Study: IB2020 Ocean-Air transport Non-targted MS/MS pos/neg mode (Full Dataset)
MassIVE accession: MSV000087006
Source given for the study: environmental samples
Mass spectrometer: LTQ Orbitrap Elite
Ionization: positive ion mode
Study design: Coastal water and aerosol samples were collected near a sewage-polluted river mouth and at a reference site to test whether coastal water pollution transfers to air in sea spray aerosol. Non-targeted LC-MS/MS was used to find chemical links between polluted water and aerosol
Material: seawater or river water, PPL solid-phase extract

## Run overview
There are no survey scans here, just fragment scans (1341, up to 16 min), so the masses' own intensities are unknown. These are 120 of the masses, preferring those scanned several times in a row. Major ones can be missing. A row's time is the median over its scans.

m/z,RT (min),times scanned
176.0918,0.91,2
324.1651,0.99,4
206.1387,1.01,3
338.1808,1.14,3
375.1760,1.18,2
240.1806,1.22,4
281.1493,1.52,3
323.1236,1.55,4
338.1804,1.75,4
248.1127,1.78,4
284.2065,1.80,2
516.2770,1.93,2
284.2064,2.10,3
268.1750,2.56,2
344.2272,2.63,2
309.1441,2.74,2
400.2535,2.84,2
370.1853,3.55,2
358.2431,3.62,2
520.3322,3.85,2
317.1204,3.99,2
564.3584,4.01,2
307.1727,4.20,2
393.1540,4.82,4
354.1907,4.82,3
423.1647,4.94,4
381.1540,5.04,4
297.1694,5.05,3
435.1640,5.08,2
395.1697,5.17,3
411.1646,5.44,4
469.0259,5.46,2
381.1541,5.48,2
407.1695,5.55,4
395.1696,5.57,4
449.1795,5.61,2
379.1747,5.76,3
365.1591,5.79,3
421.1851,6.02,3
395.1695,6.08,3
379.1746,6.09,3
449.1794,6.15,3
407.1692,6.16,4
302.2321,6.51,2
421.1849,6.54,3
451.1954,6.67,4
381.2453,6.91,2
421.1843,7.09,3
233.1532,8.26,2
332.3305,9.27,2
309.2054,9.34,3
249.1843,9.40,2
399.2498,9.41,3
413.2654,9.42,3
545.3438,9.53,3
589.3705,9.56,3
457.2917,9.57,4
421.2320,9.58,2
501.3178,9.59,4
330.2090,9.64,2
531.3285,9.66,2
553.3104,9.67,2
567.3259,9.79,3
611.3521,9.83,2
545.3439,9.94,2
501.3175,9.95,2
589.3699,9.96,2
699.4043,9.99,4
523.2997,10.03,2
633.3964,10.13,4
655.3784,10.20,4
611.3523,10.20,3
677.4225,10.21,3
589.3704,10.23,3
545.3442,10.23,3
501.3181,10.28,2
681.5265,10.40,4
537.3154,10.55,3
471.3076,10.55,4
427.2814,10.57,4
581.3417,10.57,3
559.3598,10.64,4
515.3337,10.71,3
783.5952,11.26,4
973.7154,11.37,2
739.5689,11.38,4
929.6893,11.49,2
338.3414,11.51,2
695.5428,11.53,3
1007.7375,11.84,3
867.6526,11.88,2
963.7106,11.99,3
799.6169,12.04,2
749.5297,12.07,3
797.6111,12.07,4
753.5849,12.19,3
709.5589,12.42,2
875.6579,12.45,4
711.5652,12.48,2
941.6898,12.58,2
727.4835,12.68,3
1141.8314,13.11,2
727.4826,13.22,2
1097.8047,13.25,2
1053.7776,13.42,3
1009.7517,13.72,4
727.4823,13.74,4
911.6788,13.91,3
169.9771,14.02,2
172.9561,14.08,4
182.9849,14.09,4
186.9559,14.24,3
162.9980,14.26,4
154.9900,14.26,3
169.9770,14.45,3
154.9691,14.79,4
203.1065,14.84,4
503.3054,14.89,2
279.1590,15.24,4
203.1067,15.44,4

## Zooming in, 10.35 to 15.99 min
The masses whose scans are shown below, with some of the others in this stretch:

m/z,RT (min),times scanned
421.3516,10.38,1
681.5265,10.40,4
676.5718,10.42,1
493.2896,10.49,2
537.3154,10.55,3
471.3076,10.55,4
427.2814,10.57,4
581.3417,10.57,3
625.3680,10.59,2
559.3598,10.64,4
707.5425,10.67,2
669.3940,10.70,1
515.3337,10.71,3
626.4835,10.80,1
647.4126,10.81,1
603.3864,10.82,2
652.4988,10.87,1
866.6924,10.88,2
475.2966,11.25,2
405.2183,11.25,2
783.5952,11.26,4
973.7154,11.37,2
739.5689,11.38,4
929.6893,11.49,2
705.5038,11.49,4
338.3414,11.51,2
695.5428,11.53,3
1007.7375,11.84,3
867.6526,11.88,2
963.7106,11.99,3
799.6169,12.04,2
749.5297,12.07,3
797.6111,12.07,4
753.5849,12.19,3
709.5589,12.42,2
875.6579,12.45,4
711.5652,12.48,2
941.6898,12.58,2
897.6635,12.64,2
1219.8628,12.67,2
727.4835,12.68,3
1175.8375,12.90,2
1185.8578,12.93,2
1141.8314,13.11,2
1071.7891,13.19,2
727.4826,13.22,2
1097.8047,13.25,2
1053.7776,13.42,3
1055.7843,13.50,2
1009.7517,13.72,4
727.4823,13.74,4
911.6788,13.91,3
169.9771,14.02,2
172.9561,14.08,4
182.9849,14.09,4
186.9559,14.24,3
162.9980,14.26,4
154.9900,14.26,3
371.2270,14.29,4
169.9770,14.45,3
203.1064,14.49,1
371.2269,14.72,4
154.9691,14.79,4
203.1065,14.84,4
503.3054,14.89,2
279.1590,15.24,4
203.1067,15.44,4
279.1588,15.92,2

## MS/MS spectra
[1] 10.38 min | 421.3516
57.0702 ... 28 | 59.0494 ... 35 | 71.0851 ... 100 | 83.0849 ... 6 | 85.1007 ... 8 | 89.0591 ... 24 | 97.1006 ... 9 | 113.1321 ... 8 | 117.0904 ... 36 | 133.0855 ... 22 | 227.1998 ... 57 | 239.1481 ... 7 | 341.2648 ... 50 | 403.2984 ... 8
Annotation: C23H49O6+; most likely C23H48O6 as [M+H]+. No structure assigned. Estimated probability 0.93.
Peaks:
- m/z 57.0702 C4H9+
- m/z 59.0494 C3H7O+
- m/z 71.0851 C5H11+
- m/z 83.0849 C6H11+
- m/z 85.1007 C6H13+
- m/z 97.1006 C7H13+
- m/z 113.1321 C8H17+
- m/z 117.0904 C6H13O2+
- m/z 227.1998 C14H27O2+
- m/z 239.1481 C10H23O6+

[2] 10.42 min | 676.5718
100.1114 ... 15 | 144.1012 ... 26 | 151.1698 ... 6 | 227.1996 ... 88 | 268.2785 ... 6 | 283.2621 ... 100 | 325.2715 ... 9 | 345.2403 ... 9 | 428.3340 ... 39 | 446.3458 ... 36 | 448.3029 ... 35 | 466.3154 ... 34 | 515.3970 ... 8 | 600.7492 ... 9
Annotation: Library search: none. Formula candidates: C38H78NO8+ 0.63. If C38H78NO8+: assigned product ions: 446.3458 C24H48NO6+, 345.2403 C22H33O3+, 325.2715 C20H37O3+, 283.2621 C18H35O2+, 227.1996 C14H27O2+, 144.1012 C7H14NO2+, 100.1114 C6H14N+.

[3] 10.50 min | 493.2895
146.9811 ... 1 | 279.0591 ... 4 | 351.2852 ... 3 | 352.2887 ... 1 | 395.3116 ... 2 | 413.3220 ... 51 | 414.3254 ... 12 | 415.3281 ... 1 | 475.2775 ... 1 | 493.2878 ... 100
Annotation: [M+Na]+ of C22H47O8P; a weak lead is CCCCCCCCCCCCCCOCCOCCOCCOCCOP(=O)(O)O or something close to it. Estimated probability 0.57.
Peaks:
- m/z 279.0591 C8H17NaO7P+
- m/z 351.2852 C20H40NaO3+
- m/z 413.3220 C22H46NaO5+ (loss of HPO3)
- m/z 493.2878 C22H47NaO8P+ precursor

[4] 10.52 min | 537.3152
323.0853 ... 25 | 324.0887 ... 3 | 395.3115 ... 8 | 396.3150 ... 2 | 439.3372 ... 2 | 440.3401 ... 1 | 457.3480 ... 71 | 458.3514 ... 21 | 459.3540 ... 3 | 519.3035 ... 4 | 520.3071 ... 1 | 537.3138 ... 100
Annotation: C24H51NaO9P+; most likely C24H51O9P as [M+Na]+. No structure assigned. Estimated probability 0.79.
Structure candidates for C24H51O9P [M+Na]+, most likely first:
- CCCCCCCCCCCCCCOCCOCCOCCOCCOCCOP(=O)(O)O (in silico) 0.19
- something else 0.81
Peaks:
- m/z 323.0853 C10H21NaO8P+
- m/z 395.3115 C22H44NaO4+
- m/z 457.3480 C24H50NaO6+ (loss of HPO3)
- m/z 519.3035 C24H49NaO8P+ (loss of H2O)
- m/z 537.3138 C24H51NaO9P+ precursor

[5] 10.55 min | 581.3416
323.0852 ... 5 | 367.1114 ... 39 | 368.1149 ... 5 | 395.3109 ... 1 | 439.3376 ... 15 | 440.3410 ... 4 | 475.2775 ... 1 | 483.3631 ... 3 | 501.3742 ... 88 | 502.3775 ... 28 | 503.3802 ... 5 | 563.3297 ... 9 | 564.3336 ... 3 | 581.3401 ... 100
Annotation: [M+Na]+ of C26H55O10P; a weak lead is CCCCCCCCCCCCCCOCCOCCOCCOCCOCCOCCOP(=O)(O)O or something close to it. Estimated probability 0.53.
Peaks:
- m/z 323.0852 C10H21NaO8P+
- m/z 367.1114 C12H25NaO9P+
- m/z 439.3376 C24H48NaO5+
- m/z 501.3742 C26H54NaO7+ (loss of HPO3)
- m/z 563.3297 C26H53NaO9P+ (loss of H2O)
- m/z 581.3401 C26H55NaO10P+ precursor

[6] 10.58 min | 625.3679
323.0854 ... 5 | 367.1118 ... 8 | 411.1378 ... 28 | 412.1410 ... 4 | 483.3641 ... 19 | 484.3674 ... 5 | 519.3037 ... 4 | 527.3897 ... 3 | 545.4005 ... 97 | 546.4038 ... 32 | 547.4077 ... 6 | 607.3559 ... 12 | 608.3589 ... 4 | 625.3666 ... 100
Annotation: C28H59NaO11P+; most likely C28H59O11P as [M+Na]+. No structure assigned. Another ion of the same compound would help confirm this. Estimated probability 0.73.
Peaks:
- m/z 323.0854 C10H21NaO8P+
- m/z 367.1118 C12H25NaO9P+
- m/z 411.1378 C14H29NaO10P+
- m/z 483.3641 C26H52NaO6+
- m/z 545.4005 C28H58NaO8+ (loss of HPO3)
- m/z 607.3559 C28H57NaO10P+ (loss of H2O)
- m/z 625.3666 C28H59NaO11P+ precursor

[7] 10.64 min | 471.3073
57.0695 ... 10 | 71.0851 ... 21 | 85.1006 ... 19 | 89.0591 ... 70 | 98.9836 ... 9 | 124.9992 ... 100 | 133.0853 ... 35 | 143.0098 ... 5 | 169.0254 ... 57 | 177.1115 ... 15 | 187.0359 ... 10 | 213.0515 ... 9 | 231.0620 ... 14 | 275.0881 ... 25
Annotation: Appears at about the same time as scan 3, and the two masses fit one molecule, C22H47O8P, as [M+Na]+ there and [M+H]+ here. [M+H]+ of C22H47O8P; probably CCCCCCCCCCCCCCOCCOCCOCCOCCOP(=O)(O)O or a near isomer. Estimated probability 0.72. Class: Organic phosphoric acids and derivatives.
Peaks:
- m/z 57.0695 C4H9+
- m/z 71.0851 C5H11+
- m/z 85.1006 C6H13+
- m/z 89.0591 C4H9O2+
- m/z 98.9836 H4O4P+
- m/z 124.9992 C2H6O4P+
- m/z 133.0853 C6H13O3+
- m/z 143.0098 C2H8O5P+
- m/z 169.0254 C4H10O5P+
- m/z 177.1115 C8H17O4+
- m/z 187.0359 C4H12O6P+
- m/z 213.0515 C6H14O6P+
- m/z 231.0620 C6H16O7P+
- m/z 275.0881 C8H20O8P+

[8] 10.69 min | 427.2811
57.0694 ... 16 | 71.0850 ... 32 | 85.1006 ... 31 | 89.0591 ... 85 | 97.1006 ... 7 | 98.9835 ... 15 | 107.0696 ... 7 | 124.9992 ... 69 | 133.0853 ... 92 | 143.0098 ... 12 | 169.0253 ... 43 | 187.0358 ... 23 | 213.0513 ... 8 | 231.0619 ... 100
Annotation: [M+H]+ of C20H43O7P; a weak lead is 2-[2-(2-tetradecoxyethoxy)ethoxy]ethyl dihydrogen phosphate, CCCCCCCCCCCCCCOCCOCCOCCOP(=O)(O)O or something close to it. Estimated probability 0.64. Class: Organic phosphoric acids and derivatives.
Peaks:
- m/z 57.0694 C4H9+
- m/z 71.0850 C5H11+
- m/z 85.1006 C6H13+
- m/z 89.0591 C4H9O2+
- m/z 97.1006 C7H13+
- m/z 98.9835 H4O4P+
- m/z 107.0696 C4H11O3+
- m/z 124.9992 C2H6O4P+
- m/z 133.0853 C6H13O3+
- m/z 143.0098 C2H8O5P+
- m/z 169.0253 C4H10O5P+
- m/z 187.0358 C4H12O6P+
- m/z 213.0513 C6H14O6P+
- m/z 231.0619 C6H16O7P+

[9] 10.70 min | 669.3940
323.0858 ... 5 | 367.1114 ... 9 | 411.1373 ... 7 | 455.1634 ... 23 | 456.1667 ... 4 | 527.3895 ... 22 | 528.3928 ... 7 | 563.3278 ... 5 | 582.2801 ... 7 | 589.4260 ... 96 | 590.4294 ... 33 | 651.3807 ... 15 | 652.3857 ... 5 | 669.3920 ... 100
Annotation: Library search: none. Formula: undetermined. Neutral losses: H2O to 651.3807, HPO3 to 589.4260.

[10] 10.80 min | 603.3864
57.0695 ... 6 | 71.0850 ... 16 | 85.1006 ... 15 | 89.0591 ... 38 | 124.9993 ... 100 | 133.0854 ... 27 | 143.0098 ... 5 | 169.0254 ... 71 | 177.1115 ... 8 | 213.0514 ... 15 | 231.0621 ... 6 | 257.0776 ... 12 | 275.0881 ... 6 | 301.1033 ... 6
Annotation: C28H60O11P+; most likely C28H59O11P as [M+H]+. No structure assigned. Estimated probability 0.83.
Structure candidates for C28H59O11P [M+H]+, most likely first:
- CCCCCCCCCCCCCCOCCOCCOCCOCCOCCOCCOCCOP(=O)(O)O (in silico) 0.13
- something else 0.87
Peaks:
- m/z 57.0695 C4H9+
- m/z 71.0850 C5H11+
- m/z 85.1006 C6H13+
- m/z 89.0591 C4H9O2+
- m/z 124.9993 C2H6O4P+
- m/z 133.0854 C6H13O3+
- m/z 143.0098 C2H8O5P+
- m/z 169.0254 C4H10O5P+
- m/z 177.1115 C8H17O4+
- m/z 213.0514 C6H14O6P+
- m/z 231.0621 C6H16O7P+
- m/z 257.0776 C8H18O7P+
- m/z 275.0881 C8H20O8P+
- m/z 301.1033 C10H22O8P+

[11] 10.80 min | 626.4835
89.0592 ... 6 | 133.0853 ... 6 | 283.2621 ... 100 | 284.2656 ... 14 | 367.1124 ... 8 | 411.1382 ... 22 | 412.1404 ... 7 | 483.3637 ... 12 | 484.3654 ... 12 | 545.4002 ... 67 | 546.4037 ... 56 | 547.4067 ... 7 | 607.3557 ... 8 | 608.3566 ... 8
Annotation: [M+NH4]+ of C32H64O10; a weak lead is CCCCCCCCCCCCCCCC(=O)OCCOCCOCCOCCOCCOCCOCCOCCO or something close to it. This scan alone may not settle the call. Estimated probability 0.69.
Peaks:
- m/z 89.0592 C4H9O2+
- m/z 133.0853 C6H13O3+
- m/z 283.2621 C18H35O2+
- m/z 545.4002 C30H57O8+

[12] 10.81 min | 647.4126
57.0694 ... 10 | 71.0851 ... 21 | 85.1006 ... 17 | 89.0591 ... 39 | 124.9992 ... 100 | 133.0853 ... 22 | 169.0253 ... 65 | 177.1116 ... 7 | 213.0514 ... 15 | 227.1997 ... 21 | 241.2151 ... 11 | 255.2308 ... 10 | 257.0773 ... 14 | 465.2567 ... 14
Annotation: Appears at about the same time as scan 11, and together they fit one molecule, C32H64O10, as [M+NH4]+ there and [M+K]+ here. Going by this scan only: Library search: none. Formula candidates: C35H60NaO9+ 0.26. Fragments with one fitting formula: 133.0853 C6H13O3+, 89.0591 C4H9O2+, 85.1006 C6H13+, 71.0851 C5H11+, 57.0694 C4H9+. Commonly read as 133.0853 (polyethylene glycol unit), 89.0591 (polyethylene glycol unit), though other structures fit.

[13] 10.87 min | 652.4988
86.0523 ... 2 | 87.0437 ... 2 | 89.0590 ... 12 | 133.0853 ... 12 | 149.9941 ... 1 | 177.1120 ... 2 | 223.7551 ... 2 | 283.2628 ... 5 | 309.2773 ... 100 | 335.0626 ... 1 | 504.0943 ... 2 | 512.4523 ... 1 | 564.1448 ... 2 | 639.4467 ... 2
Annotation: [M+NH4]+ of C34H66O10; a weak lead is CCCCCCCCC=CCCCCCCCC(=O)OCCOCCOCCOCCOCCOCCOCCOCCO or something close to it. Estimated probability 0.56.
Peaks:
- m/z 309.2773 C20H37O2+

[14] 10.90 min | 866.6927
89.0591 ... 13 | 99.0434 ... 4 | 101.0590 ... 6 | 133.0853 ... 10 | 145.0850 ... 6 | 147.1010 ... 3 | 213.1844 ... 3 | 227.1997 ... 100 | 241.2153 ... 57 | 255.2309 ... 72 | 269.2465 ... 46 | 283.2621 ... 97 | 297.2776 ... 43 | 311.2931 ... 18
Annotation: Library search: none. Formula: undetermined. Fragments with one fitting formula: 145.0850 C7H13O3+, 133.0853 C6H13O3+, 101.0590 C5H9O2+, 89.0591 C4H9O2+.

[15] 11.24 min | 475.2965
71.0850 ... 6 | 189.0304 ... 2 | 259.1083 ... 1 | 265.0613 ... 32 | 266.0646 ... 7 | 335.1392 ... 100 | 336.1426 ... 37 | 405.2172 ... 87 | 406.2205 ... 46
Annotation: Ion formula probably C28H44O4P+. Estimated probability 0.85.
Peaks:
- m/z 71.0850 C5H11+
- m/z 265.0613 C13H14O4P+
- m/z 335.1392 C18H24O4P+
- m/z 405.2172 C23H34O4P+ (loss of C5H10)

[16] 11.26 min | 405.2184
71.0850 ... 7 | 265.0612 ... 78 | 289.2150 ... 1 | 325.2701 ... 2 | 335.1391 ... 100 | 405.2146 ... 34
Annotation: C23H34O4P+; most likely C23H33O4P as [M+H]+. No structure assigned. Estimated probability 0.86.
Structure candidates for C23H33O4P [M+H]+, most likely first:
- CCC(C)(C)c1ccc(OP(=O)(OC)Oc2ccc(C(C)(C)CC)cc2)cc1 (in silico) 0.17
- something else 0.83
Peaks:
- m/z 71.0850 C5H11+
- m/z 265.0612 C13H14O4P+
- m/z 335.1391 C18H24O4P+ (loss of C5H10)
- m/z 405.2146 C23H34O4P+ precursor

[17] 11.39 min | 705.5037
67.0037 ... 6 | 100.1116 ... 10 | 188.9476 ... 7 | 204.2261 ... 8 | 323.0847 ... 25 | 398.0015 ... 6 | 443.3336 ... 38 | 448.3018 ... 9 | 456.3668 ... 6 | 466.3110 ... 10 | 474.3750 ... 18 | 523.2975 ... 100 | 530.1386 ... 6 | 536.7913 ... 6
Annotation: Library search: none. Formula: undetermined. Fragments with one fitting formula: 100.1116 C6H14N+.

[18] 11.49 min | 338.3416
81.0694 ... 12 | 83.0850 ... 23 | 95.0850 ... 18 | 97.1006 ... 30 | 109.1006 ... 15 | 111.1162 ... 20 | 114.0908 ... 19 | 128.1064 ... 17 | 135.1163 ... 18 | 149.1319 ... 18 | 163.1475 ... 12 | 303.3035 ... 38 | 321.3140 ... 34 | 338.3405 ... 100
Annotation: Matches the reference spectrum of FA 22:1 amide: C22H43NO, ion [M+H]+.
Peaks:
- m/z 81.0694 C6H9+
- m/z 83.0850 C6H11+
- m/z 95.0850 C7H11+
- m/z 97.1006 C7H13+
- m/z 109.1006 C8H13+
- m/z 111.1162 C8H15+
- m/z 114.0908 C6H12NO+
- m/z 128.1064 C7H14NO+
- m/z 135.1163 C10H15+
- m/z 149.1319 C11H17+
- m/z 163.1475 C12H19+
- m/z 303.3035 C22H39+ (loss of H2O + NH3)
- m/z 321.3140 C22H41O+ (loss of NH3)
- m/z 338.3405 C22H44NO+ precursor

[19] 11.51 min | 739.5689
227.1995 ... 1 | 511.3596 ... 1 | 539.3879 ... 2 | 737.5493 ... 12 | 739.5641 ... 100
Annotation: Ion formula probably C41H80NaO9+.

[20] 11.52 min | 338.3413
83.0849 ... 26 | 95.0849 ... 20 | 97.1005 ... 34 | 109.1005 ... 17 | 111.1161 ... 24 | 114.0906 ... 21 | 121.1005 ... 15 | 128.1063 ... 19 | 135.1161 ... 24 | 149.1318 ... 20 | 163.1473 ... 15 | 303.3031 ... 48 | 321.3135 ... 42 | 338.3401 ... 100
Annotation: [M+H]+ of FA 22:1 amide, C22H43NO; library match, given at the level the spectrum supports.
Peaks:
- m/z 83.0849 C6H11+
- m/z 95.0849 C7H11+
- m/z 97.1005 C7H13+
- m/z 109.1005 C8H13+
- m/z 111.1161 C8H15+
- m/z 114.0906 C6H12NO+
- m/z 121.1005 C9H13+
- m/z 128.1063 C7H14NO+
- m/z 135.1161 C10H15+
- m/z 149.1318 C11H17+
- m/z 163.1473 C12H19+
- m/z 303.3031 C22H39+ (loss of H2O + NH3)
- m/z 321.3135 C22H41O+ (loss of NH3)
- m/z 338.3401 C22H44NO+ precursor

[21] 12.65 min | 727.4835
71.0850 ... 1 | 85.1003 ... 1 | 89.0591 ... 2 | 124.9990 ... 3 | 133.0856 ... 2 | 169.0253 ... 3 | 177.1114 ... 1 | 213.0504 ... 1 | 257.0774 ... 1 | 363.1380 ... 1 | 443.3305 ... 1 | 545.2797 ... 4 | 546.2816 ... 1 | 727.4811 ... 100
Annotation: Ion formula probably C45H69NaO4P+. Another ion of the same compound would help confirm this.

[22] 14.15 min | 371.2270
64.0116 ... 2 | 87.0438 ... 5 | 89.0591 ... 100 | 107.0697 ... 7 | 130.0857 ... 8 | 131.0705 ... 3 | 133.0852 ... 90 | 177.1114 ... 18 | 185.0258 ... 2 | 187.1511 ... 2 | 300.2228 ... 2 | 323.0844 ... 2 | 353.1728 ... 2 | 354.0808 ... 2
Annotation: Octaethylene glycol, OCCOCCOCCOCCOCCOCCOCCOCCO or a close isomer (C16H34O9, [M+H]+). Estimated probability 0.93. Class: Organooxygen compounds.
Structure candidates for C16H34O9 [M+H]+, most likely first:
- Octaethylene glycol, OCCOCCOCCOCCOCCOCCOCCOCCO 0.46
- something else 0.54
Peaks:
- m/z 87.0438 C4H7O2+
- m/z 89.0591 C4H9O2+
- m/z 107.0697 C4H11O3+
- m/z 133.0852 C6H13O3+
- m/z 177.1114 C8H17O4+

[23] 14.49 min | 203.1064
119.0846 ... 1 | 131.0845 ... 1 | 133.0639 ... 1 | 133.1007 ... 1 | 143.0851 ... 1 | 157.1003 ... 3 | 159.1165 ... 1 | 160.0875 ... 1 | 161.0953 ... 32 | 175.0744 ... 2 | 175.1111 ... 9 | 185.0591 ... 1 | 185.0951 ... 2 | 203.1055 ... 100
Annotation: Ion formula C13H15O2+; adduct and structure open. Estimated probability 1.00.
Peaks:
- m/z 157.1003 C12H13+ (loss of CH2O2)
- m/z 159.1165 C12H15+ (loss of CO2)
- m/z 161.0953 C11H13O+ (loss of C2H2O)
- m/z 175.0744 C11H11O2+ (loss of C2H4)
- m/z 175.1111 C12H15O+ (loss of CO)
- m/z 185.0951 C13H13O+ (loss of H2O)
- m/z 203.1055 C13H15O2+ precursor

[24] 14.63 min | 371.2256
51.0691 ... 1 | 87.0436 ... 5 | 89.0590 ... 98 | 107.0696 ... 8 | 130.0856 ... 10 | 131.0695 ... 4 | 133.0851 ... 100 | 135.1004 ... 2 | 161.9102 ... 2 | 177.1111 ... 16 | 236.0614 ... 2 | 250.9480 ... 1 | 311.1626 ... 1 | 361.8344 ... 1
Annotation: Octaethylene glycol, OCCOCCOCCOCCOCCOCCOCCOCCO or a close isomer (C16H34O9, [M+H]+). Estimated probability 0.93. Class: Organooxygen compounds.
Structure candidates for C16H34O9 [M+H]+, most likely first:
- Octaethylene glycol, OCCOCCOCCOCCOCCOCCOCCOCCO 0.46
- something else 0.54
Peaks:
- m/z 87.0436 C4H7O2+
- m/z 89.0590 C4H9O2+
- m/z 107.0696 C4H11O3+
- m/z 131.0695 C6H11O3+
- m/z 133.0851 C6H13O3+
- m/z 177.1111 C8H17O4+

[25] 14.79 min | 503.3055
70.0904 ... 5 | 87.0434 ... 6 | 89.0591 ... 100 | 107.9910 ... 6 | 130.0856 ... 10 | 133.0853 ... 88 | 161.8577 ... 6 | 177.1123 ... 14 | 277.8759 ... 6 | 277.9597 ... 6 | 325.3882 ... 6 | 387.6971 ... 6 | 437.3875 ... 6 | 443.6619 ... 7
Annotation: Ion formula probably C22H47O12+. This spectrum alone may not be enough to confirm it. Estimated probability 0.63.
Structure candidates for C22H46O12 [M+H]+, most likely first:
- undecaethylene glycol, OCCOCCOCCOCCOCCOCCOCCOCCOCCOCCOCCO 0.50
- something else 0.50
Peaks:
- m/z 87.0434 C4H7O2+
- m/z 89.0591 C4H9O2+
- m/z 133.0853 C6H13O3+

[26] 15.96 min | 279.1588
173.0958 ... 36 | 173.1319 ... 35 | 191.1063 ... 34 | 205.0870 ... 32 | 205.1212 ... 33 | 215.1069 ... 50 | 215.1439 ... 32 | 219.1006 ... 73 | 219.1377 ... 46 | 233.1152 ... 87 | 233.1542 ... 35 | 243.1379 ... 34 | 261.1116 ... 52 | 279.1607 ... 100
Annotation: Ion formula C16H23O4+; adduct and structure open. Estimated probability 1.00.
Peaks:
- m/z 173.0958 C12H13O+
- m/z 173.1319 C13H17+
- m/z 191.1063 C12H15O2+ (loss of C4H8O2)
- m/z 205.1212 C13H17O2+ (loss of C3H6O2)
- m/z 219.1006 C13H15O3+ (loss of C3H8O)
- m/z 219.1377 C14H19O2+ (loss of C2H4O2)
- m/z 233.1152 C14H17O3+ (loss of C2H6O)
- m/z 279.1607 C16H23O4+ precursor

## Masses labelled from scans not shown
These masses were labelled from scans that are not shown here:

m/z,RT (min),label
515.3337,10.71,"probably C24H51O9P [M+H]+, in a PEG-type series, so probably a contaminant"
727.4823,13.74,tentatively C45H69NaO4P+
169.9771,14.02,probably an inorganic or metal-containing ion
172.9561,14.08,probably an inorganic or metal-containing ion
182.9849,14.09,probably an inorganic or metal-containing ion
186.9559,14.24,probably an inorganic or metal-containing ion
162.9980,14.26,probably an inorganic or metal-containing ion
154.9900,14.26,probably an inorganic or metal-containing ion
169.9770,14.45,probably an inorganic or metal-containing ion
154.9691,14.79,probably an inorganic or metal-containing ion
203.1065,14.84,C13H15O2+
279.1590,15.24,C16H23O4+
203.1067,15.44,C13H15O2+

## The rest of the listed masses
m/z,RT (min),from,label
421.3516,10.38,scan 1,probably C23H48O6 [M+H]+
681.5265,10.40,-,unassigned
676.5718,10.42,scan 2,unassigned
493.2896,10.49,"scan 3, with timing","probably [M+Na]+ of the molecule that gives 471.3076 (likely CCCCCCCCCCCCCCOCCOCCOCCOCCOP(=O)(O)O or an isomer), usually a lab contaminant"
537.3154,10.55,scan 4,"probably C24H51O9P [M+Na]+, in a PEG-type series, so probably a contaminant"
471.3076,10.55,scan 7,"likely CCCCCCCCCCCCCCOCCOCCOCCOCCOP(=O)(O)O or an isomer, C22H47O8P [M+H]+, usually a lab contaminant"
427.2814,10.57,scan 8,"tentatively 2-[2-(2-tetradecoxyethoxy)ethoxy]ethyl dihydrogen phosphate or an isomer, C20H43O7P [M+H]+, usually a lab contaminant"
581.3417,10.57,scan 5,"tentatively CCCCCCCCCCCCCCOCCOCCOCCOCCOCCOCCOP(=O)(O)O or an isomer, C26H55O10P [M+Na]+, usually a lab contaminant"
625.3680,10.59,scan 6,"probably C28H59O11P [M+Na]+, in a PEG-type series, so probably a contaminant"
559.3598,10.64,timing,"probably [M+H]+ of the molecule that gives 581.3417 (tentatively CCCCCCCCCCCCCCOCCOCCOCCOCCOCCOCCOP(=O)(O)O or an isomer), usually a lab contaminant"
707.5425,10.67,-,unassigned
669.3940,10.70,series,"probably a PEG-type polymer or detergent, one of a series with steps of C2H4O"
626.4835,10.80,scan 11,"tentatively CCCCCCCCCCCCCCCC(=O)OCCOCCOCCOCCOCCOCCOCCOCCO or an isomer, C32H64O10 [M+NH4]+, usually a lab contaminant"
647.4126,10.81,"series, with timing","probably [M+K]+ of the molecule that gives 626.4835 (C32H64O10), usually a lab contaminant"
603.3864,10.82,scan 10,"probably C28H59O11P [M+H]+, in a PEG-type series, so probably a contaminant"
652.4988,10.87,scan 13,"tentatively CCCCCCCCC=CCCCCCCCC(=O)OCCOCCOCCOCCOCCOCCOCCOCCO or an isomer, C34H66O10 [M+NH4]+, usually a lab contaminant"
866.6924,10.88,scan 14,unassigned
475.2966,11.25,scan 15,tentatively C28H44O4P+
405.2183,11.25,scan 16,probably C23H33O4P [M+H]+
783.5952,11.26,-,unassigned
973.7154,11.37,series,"probably a PEG-type polymer or detergent, one of a series with steps of C2H4O"
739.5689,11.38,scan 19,tentatively C41H80NaO9+
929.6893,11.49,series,"probably a PEG-type polymer or detergent, one of a series with steps of C2H4O"
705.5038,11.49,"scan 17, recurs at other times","unassigned (perhaps background, or a peak's tail)"
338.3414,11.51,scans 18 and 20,"putatively FA 22:1 amide, C22H43NO [M+H]+, usually a lab contaminant"
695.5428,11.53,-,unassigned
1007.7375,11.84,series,"probably a PEG-type polymer or detergent, one of a series with steps of C2H4O"
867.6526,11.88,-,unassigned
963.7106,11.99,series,"probably a PEG-type polymer or detergent, one of a series with steps of C2H4O"
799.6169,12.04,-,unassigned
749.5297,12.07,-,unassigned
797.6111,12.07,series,"probably a PEG-type polymer or detergent, one of a series with steps of C2H4O"
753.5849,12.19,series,"probably a PEG-type polymer or detergent, one of a series with steps of C2H4O"
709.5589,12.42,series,"probably a PEG-type polymer or detergent, one of a series with steps of C2H4O"
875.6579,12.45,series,"probably a PEG-type polymer or detergent, one of a series with steps of C2H4O"
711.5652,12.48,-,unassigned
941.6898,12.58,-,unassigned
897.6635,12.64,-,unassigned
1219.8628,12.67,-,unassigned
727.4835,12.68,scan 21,tentatively C45H69NaO4P+
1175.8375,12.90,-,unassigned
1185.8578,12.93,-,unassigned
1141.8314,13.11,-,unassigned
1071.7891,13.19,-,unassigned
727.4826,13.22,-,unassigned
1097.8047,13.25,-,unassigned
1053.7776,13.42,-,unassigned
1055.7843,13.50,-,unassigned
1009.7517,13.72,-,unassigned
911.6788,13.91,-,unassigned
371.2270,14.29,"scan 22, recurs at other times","Octaethylene glycol or an isomer, C16H34O9 [M+H]+, usually a lab contaminant (perhaps background, or a peak's tail)"
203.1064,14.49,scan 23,C13H15O2+
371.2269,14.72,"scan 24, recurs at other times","Octaethylene glycol or an isomer, C16H34O9 [M+H]+, usually a lab contaminant (perhaps background, or a peak's tail)"
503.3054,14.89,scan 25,tentatively C22H47O12+
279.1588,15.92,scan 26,C16H23O4+

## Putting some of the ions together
- At 10.55 min, 2 masses probably come from one molecule, likely CCCCCCCCCCCCCCOCCOCCOCCOCCOP(=O)(O)O or an isomer (C22H47O8P), usually a lab contaminant: 471.3076 [M+H]+ and 493.2896 [M+Na]+.
- At 10.57 min, 2 masses probably come from one molecule, tentatively CCCCCCCCCCCCCCOCCOCCOCCOCCOCCOCCOP(=O)(O)O or an isomer (C26H55O10P), usually a lab contaminant: 581.3417 [M+Na]+ and 559.3598 [M+H]+.
- At 10.80 min, 2 masses probably come from one molecule, tentatively CCCCCCCCCCCCCCCC(=O)OCCOCCOCCOCCOCCOCCOCCOCCO or an isomer (C32H64O10), usually a lab contaminant: 626.4835 [M+NH4]+ and 647.4126 [M+K]+.